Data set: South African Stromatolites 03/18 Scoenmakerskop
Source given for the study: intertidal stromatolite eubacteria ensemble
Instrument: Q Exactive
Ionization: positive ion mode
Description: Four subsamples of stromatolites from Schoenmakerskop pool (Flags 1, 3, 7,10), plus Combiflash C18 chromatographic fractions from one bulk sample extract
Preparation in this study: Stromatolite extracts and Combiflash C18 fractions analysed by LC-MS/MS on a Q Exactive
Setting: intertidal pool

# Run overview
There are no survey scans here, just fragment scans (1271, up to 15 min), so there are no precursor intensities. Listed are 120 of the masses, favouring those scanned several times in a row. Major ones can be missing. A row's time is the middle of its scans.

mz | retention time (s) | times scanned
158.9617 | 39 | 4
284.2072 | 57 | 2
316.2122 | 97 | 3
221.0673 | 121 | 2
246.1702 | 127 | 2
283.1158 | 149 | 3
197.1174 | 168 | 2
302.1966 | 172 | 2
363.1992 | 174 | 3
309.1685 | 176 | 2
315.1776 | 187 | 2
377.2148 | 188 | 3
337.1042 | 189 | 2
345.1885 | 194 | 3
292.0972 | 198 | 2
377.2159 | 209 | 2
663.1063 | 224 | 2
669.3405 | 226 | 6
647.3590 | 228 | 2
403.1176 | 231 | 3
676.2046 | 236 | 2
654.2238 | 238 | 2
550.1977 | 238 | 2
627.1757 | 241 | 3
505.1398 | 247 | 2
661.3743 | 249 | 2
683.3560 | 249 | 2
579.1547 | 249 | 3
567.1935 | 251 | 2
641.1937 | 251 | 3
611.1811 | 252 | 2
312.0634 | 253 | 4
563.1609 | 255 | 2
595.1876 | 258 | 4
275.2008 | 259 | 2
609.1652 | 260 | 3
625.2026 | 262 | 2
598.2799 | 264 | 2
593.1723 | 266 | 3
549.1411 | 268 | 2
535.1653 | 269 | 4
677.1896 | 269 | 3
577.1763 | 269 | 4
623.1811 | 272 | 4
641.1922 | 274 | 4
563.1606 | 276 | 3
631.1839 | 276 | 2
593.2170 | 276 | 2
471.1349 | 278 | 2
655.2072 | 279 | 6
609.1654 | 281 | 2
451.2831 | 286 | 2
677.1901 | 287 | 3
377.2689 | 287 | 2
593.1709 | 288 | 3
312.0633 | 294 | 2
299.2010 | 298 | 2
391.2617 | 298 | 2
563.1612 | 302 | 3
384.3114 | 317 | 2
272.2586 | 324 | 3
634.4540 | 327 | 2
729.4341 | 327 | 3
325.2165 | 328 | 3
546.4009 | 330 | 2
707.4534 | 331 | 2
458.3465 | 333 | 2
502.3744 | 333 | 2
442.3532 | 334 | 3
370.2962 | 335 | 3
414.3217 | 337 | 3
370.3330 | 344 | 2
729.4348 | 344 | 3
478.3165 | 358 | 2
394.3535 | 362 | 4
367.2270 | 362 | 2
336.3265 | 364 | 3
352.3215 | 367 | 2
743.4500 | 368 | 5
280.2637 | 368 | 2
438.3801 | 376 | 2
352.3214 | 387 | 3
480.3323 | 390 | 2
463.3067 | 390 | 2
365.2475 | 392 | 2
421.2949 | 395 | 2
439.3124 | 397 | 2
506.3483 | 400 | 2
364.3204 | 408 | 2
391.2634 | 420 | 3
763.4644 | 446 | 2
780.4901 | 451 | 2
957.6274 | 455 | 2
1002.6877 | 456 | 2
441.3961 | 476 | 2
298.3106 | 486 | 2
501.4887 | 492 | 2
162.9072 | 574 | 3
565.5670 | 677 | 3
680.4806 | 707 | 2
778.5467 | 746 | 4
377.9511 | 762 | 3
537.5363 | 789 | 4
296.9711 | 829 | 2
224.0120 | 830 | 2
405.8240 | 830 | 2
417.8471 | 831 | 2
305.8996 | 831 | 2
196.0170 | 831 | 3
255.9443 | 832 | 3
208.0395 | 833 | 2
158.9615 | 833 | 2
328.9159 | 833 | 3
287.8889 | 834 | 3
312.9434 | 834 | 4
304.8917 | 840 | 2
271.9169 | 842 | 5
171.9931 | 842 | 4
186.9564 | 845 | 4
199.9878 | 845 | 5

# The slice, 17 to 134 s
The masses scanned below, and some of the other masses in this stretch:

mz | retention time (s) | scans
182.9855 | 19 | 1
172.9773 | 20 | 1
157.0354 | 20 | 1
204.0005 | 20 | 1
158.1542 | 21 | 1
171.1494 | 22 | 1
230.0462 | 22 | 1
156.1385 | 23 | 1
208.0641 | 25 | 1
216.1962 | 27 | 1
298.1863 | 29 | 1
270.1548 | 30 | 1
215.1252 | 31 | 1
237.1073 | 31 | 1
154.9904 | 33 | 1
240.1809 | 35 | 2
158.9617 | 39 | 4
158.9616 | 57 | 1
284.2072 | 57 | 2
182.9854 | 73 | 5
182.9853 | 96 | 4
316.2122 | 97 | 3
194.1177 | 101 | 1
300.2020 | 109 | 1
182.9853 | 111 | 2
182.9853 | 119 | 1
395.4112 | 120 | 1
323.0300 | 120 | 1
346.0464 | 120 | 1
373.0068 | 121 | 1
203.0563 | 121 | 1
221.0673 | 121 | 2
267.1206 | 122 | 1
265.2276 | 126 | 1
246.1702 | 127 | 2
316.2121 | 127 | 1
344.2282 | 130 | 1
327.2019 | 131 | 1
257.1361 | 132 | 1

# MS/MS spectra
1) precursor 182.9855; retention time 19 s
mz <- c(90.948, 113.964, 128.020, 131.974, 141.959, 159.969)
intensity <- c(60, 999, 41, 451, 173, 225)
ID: Reads as inorganic or metal-containing ion. Confidence 0.80.

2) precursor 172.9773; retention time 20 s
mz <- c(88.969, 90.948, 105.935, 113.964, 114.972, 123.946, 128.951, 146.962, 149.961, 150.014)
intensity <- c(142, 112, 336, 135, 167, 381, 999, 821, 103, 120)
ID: Reads as inorganic or metal-containing ion. Confidence 0.80.

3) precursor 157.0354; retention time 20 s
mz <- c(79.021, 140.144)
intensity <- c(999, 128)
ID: Ion formula probably C4H13O2S2+. Confidence 0.84.
Peak formulas, by exact mass: 79.021 C2H7OS+ loss of C2H6OS

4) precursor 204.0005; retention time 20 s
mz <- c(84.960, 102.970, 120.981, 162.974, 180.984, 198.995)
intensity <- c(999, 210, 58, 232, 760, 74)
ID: Reads as inorganic or metal-containing ion. Confidence 0.80.

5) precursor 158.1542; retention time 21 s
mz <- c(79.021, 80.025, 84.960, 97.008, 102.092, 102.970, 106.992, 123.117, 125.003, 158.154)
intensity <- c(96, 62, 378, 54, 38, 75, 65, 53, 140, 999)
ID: Ion formula probably C9H20NO+.

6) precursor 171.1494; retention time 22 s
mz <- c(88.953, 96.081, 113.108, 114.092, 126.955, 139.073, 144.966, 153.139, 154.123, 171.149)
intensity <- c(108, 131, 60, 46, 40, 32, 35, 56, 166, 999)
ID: Likely formula C9H18N2O ([M+H]+, ion C9H19N2O+). Confidence 0.84.
Peak formulas, by exact mass: 96.081 C6H10N+ loss of C3H9NO | 113.108 C6H13N2+ loss of C3H6O | 114.092 C6H12NO+ loss of C3H7N | 153.139 C9H17N2+ loss of H2O | 154.123 C9H16NO+ loss of NH3 | 171.149 C9H19N2O+ precursor

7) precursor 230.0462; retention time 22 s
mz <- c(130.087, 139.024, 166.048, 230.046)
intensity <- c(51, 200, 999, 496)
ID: Likely formula C7H13NO4S ([M+Na]+, ion C7H13NNaO4S+). Confidence 0.81. Class: Carboxylic acids and derivatives.
Peak formulas, by exact mass: 130.087 C6H12NO2+ loss of CHNaO2S | 166.048 C6H9NNaO3+ loss of CH4OS | 230.046 C7H13NNaO4S+ precursor

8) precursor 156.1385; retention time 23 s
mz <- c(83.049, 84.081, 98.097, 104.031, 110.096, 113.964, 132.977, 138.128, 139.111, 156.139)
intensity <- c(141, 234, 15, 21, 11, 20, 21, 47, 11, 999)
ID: Ion formula C9H18NO+; adduct and structure open. Confidence 1.00.
Peak formulas, by exact mass: 83.049 C5H7O+ loss of C4H11N | 84.081 C5H10N+ loss of C4H8O | 98.097 C6H12N+ loss of C3H6O | 110.096 C7H12N+ loss of C2H6O | 138.128 C9H16N+ loss of H2O | 139.111 C9H15O+ loss of NH3 | 156.139 C9H18NO+ precursor

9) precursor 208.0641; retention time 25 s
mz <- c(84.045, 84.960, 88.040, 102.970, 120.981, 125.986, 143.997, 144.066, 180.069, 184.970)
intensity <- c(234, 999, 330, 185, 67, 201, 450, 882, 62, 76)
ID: Elutes with scan 7, and together they fit one molecule, C7H13NO4S, as [M+Na]+ there and [M+H]+ here. That would make the ion C7H14NO4S+.
Peak formulas, by exact mass: 84.045 C4H6NO+ | 88.040 C3H6NO2+ | 125.986 CH4NO4S+ loss of C6H10 | 144.066 C6H10NO3+ loss of CH4OS | 180.069 C6H14NO3S+ loss of CO

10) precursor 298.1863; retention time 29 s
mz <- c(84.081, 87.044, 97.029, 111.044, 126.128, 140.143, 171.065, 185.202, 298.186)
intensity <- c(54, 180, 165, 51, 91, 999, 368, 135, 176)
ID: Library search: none. No formula scored well. Fragments with one fitting formula: 97.029 C5H5O2+, 87.044 C4H7O2+, 84.081 C5H10N+.

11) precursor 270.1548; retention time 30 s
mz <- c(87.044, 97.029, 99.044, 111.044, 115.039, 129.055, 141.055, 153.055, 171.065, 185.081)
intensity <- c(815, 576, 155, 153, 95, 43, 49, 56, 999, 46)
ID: Likely formula C10H20O7 ([M+NH4]+, ion C10H24NO7+). Confidence 0.90.
Peak formulas, by exact mass: 87.044 C4H7O2+ | 97.029 C5H5O2+ | 99.044 C5H7O2+ | 111.044 C6H7O2+ | 115.039 C5H7O3+ | 129.055 C6H9O3+ | 141.055 C7H9O3+ | 153.055 C8H9O3+ | 171.065 C8H11O4+ | 185.081 C9H13O4+

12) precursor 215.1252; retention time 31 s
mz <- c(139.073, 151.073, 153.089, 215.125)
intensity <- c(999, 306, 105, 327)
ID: [M+H]+ of C7H14N6O2; a weak lead is 2-N,4-N-bis(methoxymethyl)-1,3,5-triazine-2,4,6-triamine, COCNc1nc(N)nc(NCOC)n1 or something close to it. Confidence 0.51.

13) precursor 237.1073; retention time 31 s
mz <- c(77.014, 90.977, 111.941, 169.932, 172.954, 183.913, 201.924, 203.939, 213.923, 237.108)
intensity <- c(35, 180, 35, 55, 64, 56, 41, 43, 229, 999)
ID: Elutes with scan 12, and the two masses fit one molecule, C7H14N6O2, as [M+H]+ there and [M+Na]+ here. So this ion is probably C7H14N6NaO2+.

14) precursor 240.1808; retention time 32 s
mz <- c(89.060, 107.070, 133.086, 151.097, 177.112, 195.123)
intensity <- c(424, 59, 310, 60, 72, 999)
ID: Likely 3,6,9,12-Tetraoxatetradecan-1-ol, CCOCCOCCOCCOCCO (C10H22O5, [M+NH4]+). Confidence 0.73.
Ranked candidates for C10H22O5 [M+NH4]+: 3,6,9,12-Tetraoxatetradecan-1-ol, CCOCCOCCOCCOCCO (0.73) | other (0.27)
Peak formulas, by exact mass: 89.060 C4H9O2+ | 107.070 C4H11O3+ (piece *OCCOCCO) | 151.097 C6H15O4+ (piece *OCCOCCOCCO) | 177.112 C8H17O4+ | 195.123 C8H19O5+ loss of C2H7N

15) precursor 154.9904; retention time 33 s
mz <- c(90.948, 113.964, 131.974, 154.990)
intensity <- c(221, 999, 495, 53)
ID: Reads as inorganic or metal-containing ion. Confidence 0.80.

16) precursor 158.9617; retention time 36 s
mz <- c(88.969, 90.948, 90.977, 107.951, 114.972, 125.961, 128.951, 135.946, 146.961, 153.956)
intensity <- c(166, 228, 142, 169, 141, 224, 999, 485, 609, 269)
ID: Reads as salt cluster ion. Confidence 0.80.

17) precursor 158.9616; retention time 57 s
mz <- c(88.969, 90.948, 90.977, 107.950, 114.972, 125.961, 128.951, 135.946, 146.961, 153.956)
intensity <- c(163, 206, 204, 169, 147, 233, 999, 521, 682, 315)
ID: Reads as salt cluster ion. Confidence 0.80.

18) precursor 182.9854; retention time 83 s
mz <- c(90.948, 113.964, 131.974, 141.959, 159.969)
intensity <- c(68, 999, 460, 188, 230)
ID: Reads as inorganic or metal-containing ion. Confidence 0.80.

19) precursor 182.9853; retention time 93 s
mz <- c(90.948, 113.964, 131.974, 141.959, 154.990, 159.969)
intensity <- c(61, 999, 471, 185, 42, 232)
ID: Reads as inorganic or metal-containing ion. Confidence 0.80.

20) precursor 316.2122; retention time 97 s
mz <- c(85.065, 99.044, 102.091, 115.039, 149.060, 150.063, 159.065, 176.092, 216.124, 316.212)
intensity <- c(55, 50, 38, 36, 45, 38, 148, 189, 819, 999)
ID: [M+H]+ of C16H29NO5; best candidate, uncertain: COC(=O)CCC(=O)OCCN1C(C)(C)CC(O)CC1(C)C. Confidence 0.65.
Ranked candidates for C16H29NO5 [M+H]+: COC(=O)CCC(=O)OCCN1C(C)(C)CC(O)CC1(C)C (0.65) | C=C(CC(=O)OC)OOCCN1C(C)(C)CC(O)CC1(C)C (0.06) | COC(=O)CCC(=O)OCCN1C(C)(C)CCC(O)C1(C)C (0.03) | other (0.26)
Peak formulas, by exact mass: 85.065 C5H9O+ | 99.044 C5H7O2+ | 102.091 C5H12NO+ | 115.039 C5H7O3+ | 149.060 C9H9O2+ | 159.065 C7H11O4+ | 176.092 C7H14NO4+ | 216.124 C10H18NO4+ | 316.212 C16H30NO5+ precursor

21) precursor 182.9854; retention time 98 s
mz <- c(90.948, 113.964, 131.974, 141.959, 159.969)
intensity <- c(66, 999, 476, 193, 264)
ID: Reads as inorganic or metal-containing ion. Confidence 0.80.

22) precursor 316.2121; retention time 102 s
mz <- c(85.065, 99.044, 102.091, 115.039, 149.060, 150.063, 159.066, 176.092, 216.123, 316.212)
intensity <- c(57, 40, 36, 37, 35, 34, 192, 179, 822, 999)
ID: [M+H]+ of C16H29NO5; best candidate, uncertain: COC(=O)CCC(=O)OCCN1C(C)(C)CC(O)CC1(C)C. Confidence 0.65.
Ranked candidates for C16H29NO5 [M+H]+: COC(=O)CCC(=O)OCCN1C(C)(C)CC(O)CC1(C)C (0.65) | C=C(CC(=O)OC)OOCCN1C(C)(C)CC(O)CC1(C)C (0.06) | COC(=O)CCC(=O)OCCN1C(C)(C)CCC(O)C1(C)C (0.03) | other (0.26)
Peak formulas, by exact mass: 85.065 C5H9O+ | 99.044 C5H7O2+ | 102.091 C5H12NO+ | 115.039 C5H7O3+ | 149.060 C9H9O2+ | 159.066 C7H11O4+ | 176.092 C7H14NO4+ | 216.123 C10H18NO4+ | 316.212 C16H30NO5+ precursor

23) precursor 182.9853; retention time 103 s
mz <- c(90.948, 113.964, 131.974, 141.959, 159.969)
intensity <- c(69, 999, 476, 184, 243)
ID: Reads as inorganic or metal-containing ion. Confidence 0.80.

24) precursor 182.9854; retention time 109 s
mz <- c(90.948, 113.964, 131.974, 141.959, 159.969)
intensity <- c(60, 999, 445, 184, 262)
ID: Reads as inorganic or metal-containing ion. Confidence 0.80.

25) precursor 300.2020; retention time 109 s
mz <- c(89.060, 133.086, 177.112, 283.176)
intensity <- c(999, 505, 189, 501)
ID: [M+NH4]+ of C12H26O7; best candidate, uncertain: Hexaethylene glycol, OCCOCCOCCOCCOCCOCCO. Confidence 0.67.
Ranked candidates for C12H26O7 [M+NH4]+: Hexaethylene glycol, OCCOCCOCCOCCOCCOCCO (0.67) | other (0.33)
Peak formulas, by exact mass: 89.060 C4H9O2+ | 133.086 C6H13O3+ | 283.176 C12H27O7+ loss of NH3

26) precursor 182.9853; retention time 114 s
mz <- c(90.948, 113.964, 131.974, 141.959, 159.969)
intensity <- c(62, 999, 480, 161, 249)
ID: Reads as inorganic or metal-containing ion. Confidence 0.80.

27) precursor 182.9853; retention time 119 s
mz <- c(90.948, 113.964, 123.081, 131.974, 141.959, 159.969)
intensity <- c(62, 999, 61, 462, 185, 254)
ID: Reads as inorganic or metal-containing ion. Confidence 0.80.

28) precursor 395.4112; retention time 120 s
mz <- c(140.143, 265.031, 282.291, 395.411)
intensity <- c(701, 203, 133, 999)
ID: Likely HALS: 61260-55-7, CC1(C)CC(NCCCCCCNC2CC(C)(C)NC(C)(C)C2)CC(C)(C)N1 (C24H50N4, [M+H]+). Confidence 0.72.
Ranked candidates for C24H50N4 [M+H]+: HALS: 61260-55-7, CC1(C)CC(NCCCCCCNC2CC(C)(C)NC(C)(C)C2)CC(C)(C)N1 (0.72) | CC1NC(C)(C)CC(NCCCCCCNC2CC(C)(C)NC(C)C2C)C1C (0.05) | other (0.23)
Peak formulas, by exact mass: 140.143 C9H18N+ (piece *C1CC(C)(C)NC(C)(C)C1) | 282.291 C17H36N3+ | 395.411 C24H51N4+ precursor

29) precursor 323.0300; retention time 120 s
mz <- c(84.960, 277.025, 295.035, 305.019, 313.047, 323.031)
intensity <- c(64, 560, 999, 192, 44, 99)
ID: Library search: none. Candidate ion formulas, none certain: C14H9F2N2O3S+, score 0.09. Neutral losses: H2O to 305.019, CO to 295.035, CH2O2 to 277.025.

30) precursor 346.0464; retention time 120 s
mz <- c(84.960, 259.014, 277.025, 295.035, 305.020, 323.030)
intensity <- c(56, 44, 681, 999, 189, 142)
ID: The ion is best explained as C16H10F2N3O2S+.
Peak formulas, by exact mass: 259.014 C13H5F2N2S+ loss of C3H5NO2 | 277.025 C13H7F2N2OS+ loss of C3H3NO | 305.020 C14H7F2N2O2S+ loss of C2H3N

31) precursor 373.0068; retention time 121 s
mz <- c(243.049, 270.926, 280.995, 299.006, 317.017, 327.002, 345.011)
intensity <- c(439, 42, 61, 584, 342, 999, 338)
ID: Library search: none. Candidate ion formulas, none certain: C16H15Cl2O4S+, score 0.53. If right, neutral C16H14Cl2O4S, [M+H]+. Under C16H15Cl2O4S+: peaks explained: 345.011 C15H15Cl2O3S+, 327.002 C15H13Cl2O2S+, 317.017 C14H15Cl2O2S+, 299.006 C14H13Cl2OS+, 280.995 C14H11Cl2S+, 243.049 C14H11O2S+. Neutral losses: CO to 345.011, CH2O2 to 327.002, C2H2O3 to 299.006.

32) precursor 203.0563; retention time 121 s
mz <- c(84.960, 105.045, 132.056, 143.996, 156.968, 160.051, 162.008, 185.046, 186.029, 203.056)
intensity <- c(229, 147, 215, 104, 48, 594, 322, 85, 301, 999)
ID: Likely formula C9H6N4O2 ([M+H]+, ion C9H7N4O2+). Confidence 0.92.
Ranked candidates for C9H6N4O2 [M+H]+: 3,6-dihydroimidazo[4,5-f]quinazoline-7,9-dione, O=c1[nH]c(=O)c2c(ccc3[nH]cnc32)[nH]1 (0.22) | 1,5-dihydroimidazo[4,5-g]quinazoline-6,8-dione, O=c1[nH]c(=O)c2cc3[nH]cnc3cc2[nH]1 (0.08) | 3,9-dihydroimidazo[4,5-h]quinazoline-6,8-dione, O=c1[nH]c(=O)c2ccc3[nH]cnc3c2[nH]1 (0.04) | other (0.66)
Peak formulas, by exact mass: 105.045 C6H5N2+ loss of C3H2N2O2 | 132.056 C7H6N3+ loss of C2HNO2 | 160.051 C8H6N3O+ loss of HNCO | 185.046 C9H5N4O+ loss of H2O | 203.056 C9H7N4O2+ precursor

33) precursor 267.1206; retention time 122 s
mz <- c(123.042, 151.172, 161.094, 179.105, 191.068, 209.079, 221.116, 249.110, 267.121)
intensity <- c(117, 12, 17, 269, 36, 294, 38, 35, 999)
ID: Likely formula C12H20O5 ([M+Na]+, ion C12H20NaO5+). Confidence 0.91.
Peak formulas, by exact mass: 123.042 C5H8NaO2+ | 161.094 C9H14NaO+ | 179.105 C9H16NaO2+ loss of C3H4O3 | 191.068 C9H12NaO3+ loss of C3H8O2 | 209.079 C9H14NaO4+ loss of C3H6O | 221.116 C11H18NaO3+ loss of CH2O2 | 249.110 C12H18NaO4+ loss of H2O | 267.121 C12H20NaO5+ precursor

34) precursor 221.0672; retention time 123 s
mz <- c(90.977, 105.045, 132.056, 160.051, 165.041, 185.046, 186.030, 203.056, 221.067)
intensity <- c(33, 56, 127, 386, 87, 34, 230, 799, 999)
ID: Neutral formula C9H8N4O3 ([M+H]+); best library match 6-propionylpteridine-2,4(1H,3H)-dione, SMILES CCC(=O)c1cnc2[nH]c(=O)[nH]c(=O)c2n1.
Peak formulas, by exact mass: 105.045 C6H5N2+ | 132.056 C7H6N3+ loss of C2H3NO3 | 160.051 C8H6N3O+ loss of CH3NO2 | 165.041 C6H5N4O2+ (piece *c1cnc2[nH]c(=O)[nH]c(=O)c2n1) | 185.046 C9H5N4O+ loss of 2 H2O | 203.056 C9H7N4O2+ loss of H2O | 221.067 C9H9N4O3+ precursor

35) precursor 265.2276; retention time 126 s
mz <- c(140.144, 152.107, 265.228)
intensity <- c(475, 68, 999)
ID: Likely formula C16H28N2O ([M+H]+, ion C16H29N2O+). Confidence 0.75.
Peak formulas, by exact mass: 140.144 C9H18N+ | 152.107 C9H14NO+ | 265.228 C16H29N2O+ precursor

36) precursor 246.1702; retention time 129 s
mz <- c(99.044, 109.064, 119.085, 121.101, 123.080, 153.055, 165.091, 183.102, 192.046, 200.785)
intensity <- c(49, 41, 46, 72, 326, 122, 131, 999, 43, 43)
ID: Likely formula C12H20O4 ([M+NH4]+, ion C12H24NO4+). Confidence 0.90.
Peak formulas, by exact mass: 99.044 C5H7O2+ | 109.064 C7H9O+ | 119.085 C9H11+ | 121.101 C9H13+ | 123.080 C8H11O+ | 165.091 C10H13O2+ | 183.102 C10H15O3+

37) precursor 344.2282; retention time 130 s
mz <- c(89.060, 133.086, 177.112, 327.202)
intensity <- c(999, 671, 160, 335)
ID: Likely heptaethylene glycol, OCCOCCOCCOCCOCCOCCOCCO (C14H30O8, [M+NH4]+). Confidence 0.79. Class: Organooxygen compounds.
Ranked candidates for C14H30O8 [M+NH4]+: heptaethylene glycol, OCCOCCOCCOCCOCCOCCOCCO (0.79) | other (0.21)
Peak formulas, by exact mass: 89.060 C4H9O2+ (piece *CCOCCO) | 133.086 C6H13O3+ (piece *CCOCCOCCO) | 177.112 C8H17O4+ (piece *CCOCCOCCOCCO) | 327.202 C14H31O8+ loss of NH3

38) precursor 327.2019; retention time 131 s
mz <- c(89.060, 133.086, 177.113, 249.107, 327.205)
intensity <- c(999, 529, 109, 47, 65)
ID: Comes out with scan 37, and the two masses fit one molecule, C14H30O8, as [M+NH4]+ there and [M+H]+ here. C14H30O8, seen as [M+H]+; assigned to heptaethylene glycol, OCCOCCOCCOCCOCCOCCOCCO. Confidence 0.97. Class: Organooxygen compounds.
Ranked candidates for C14H30O8 [M+H]+: heptaethylene glycol, OCCOCCOCCOCCOCCOCCOCCO (0.97) | other (0.03)
Peak formulas, by exact mass: 89.060 C4H9O2+ (piece *CCOCCO) | 133.086 C6H13O3+ (piece *CCOCCOCCO) | 177.113 C8H17O4+ (piece *CCOCCOCCOCCO) | 327.205 C14H31O8+ precursor

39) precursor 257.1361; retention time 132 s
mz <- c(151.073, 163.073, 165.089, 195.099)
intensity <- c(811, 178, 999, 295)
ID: Ion formula probably C9H17N6O3+. Confidence 0.64.
Ranked candidates for C9H16N6O3 [M+H]+: COCNc1nc(NCC=O)nc(NCOC)n1 (0.11) | N-[4,6-bis(methoxymethylamino)-1,3,5-triazin-2-yl]acetamide, COCNc1nc(NCOC)nc(NC(C)=O)n1 (0.05) | other (0.84)
Peak formulas, by exact mass: 163.073 C6H7N6+ | 165.089 C6H9N6+ loss of C3H8O3 | 195.099 C7H11N6O+ loss of C2H6O2

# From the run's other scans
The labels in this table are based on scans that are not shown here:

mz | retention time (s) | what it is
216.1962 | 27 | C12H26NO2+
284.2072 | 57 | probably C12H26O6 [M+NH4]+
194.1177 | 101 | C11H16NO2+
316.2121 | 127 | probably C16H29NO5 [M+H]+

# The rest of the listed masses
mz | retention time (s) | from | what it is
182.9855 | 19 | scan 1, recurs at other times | probably an inorganic or metal-containing ion (perhaps background, or a peak's tail)
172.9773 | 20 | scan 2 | probably an inorganic or metal-containing ion
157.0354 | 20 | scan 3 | tentatively C4H13O2S2+
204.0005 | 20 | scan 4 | probably an inorganic or metal-containing ion
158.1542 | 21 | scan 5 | tentatively C9H20NO+
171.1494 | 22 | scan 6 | probably C9H18N2O [M+H]+
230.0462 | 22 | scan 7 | probably C7H13NO4S [M+Na]+
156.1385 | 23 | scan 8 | C9H18NO+
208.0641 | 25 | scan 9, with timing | probably [M+H]+ of the molecule that gives 230.0462 (C7H13NO4S)
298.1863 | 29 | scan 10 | not assigned
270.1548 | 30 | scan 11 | probably C10H20O7 [M+NH4]+
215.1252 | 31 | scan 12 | tentatively 2-N,4-N-bis(methoxymethyl)-1,3,5-triazine-2,4,6-triamine or an isomer, C7H14N6O2 [M+H]+, usually a lab contaminant
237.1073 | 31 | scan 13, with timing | probably [M+Na]+ of the molecule that gives 215.1252 (C7H14N6O2), usually a lab contaminant
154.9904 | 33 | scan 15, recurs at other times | probably an inorganic or metal-containing ion (perhaps background, or a peak's tail)
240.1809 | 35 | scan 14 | likely 3,6,9,12-Tetraoxatetradecan-1-ol, C10H22O5 [M+NH4]+, usually a lab contaminant
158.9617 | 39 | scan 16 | probably a salt cluster ion
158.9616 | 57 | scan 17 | probably a salt cluster ion
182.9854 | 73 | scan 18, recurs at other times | probably an inorganic or metal-containing ion (perhaps background, or a peak's tail)
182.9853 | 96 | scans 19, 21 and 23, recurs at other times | probably an inorganic or metal-containing ion (perhaps background, or a peak's tail)
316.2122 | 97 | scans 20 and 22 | tentatively COC(=O)CCC(=O)OCCN1C(C)(C)CC(O)CC1(C)C, C16H29NO5 [M+H]+, usually a lab contaminant
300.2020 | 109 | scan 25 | tentatively Hexaethylene glycol, C12H26O7 [M+NH4]+, usually a lab contaminant
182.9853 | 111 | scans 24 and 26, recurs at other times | probably an inorganic or metal-containing ion (perhaps background, or a peak's tail)
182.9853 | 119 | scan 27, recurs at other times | probably an inorganic or metal-containing ion (perhaps background, or a peak's tail)
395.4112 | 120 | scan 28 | likely HALS: 61260-55-7, C24H50N4 [M+H]+, usually a lab contaminant
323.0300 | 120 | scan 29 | not assigned
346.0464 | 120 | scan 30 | C16H10F2N3O2S+
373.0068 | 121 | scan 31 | not assigned
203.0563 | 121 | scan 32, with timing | probably [M+H-H2O]+ of the molecule that gives 221.0673 (putatively 6-propionylpteridine-2,4(1H,3H)-dione)
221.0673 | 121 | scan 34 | putatively 6-propionylpteridine-2,4(1H,3H)-dione, C9H8N4O3 [M+H]+
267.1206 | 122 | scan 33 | probably C12H20O5 [M+Na]+
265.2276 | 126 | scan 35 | probably C16H28N2O [M+H]+
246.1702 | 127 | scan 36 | probably C12H20O4 [M+NH4]+
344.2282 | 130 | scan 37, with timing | probably [M+NH4]+ of the molecule that gives 327.2019 (heptaethylene glycol), usually a lab contaminant
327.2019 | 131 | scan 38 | heptaethylene glycol, C14H30O8 [M+H]+, usually a lab contaminant
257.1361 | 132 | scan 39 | tentatively C9H17N6O3+

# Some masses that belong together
- At 22 s, 2 masses probably come from one molecule, C7H13NO4S: 230.0462 [M+Na]+ and 208.0641 [M+H]+.
- At 31 s, 2 masses probably come from one molecule, tentatively 2-N,4-N-bis(methoxymethyl)-1,3,5-triazine-2,4,6-triamine or an isomer (C7H14N6O2), usually a lab contaminant: 215.1252 [M+H]+ and 237.1073 [M+Na]+.
- At 121 s, 2 masses probably come from one molecule, putatively 6-propionylpteridine-2,4(1H,3H)-dione (C9H8N4O3): 221.0673 [M+H]+ and 203.0563 [M+H-H2O]+.
- At 131 s, 2 masses probably come from one molecule, heptaethylene glycol (C14H30O8), usually a lab contaminant: 327.2019 [M+H]+ and 344.2282 [M+NH4]+.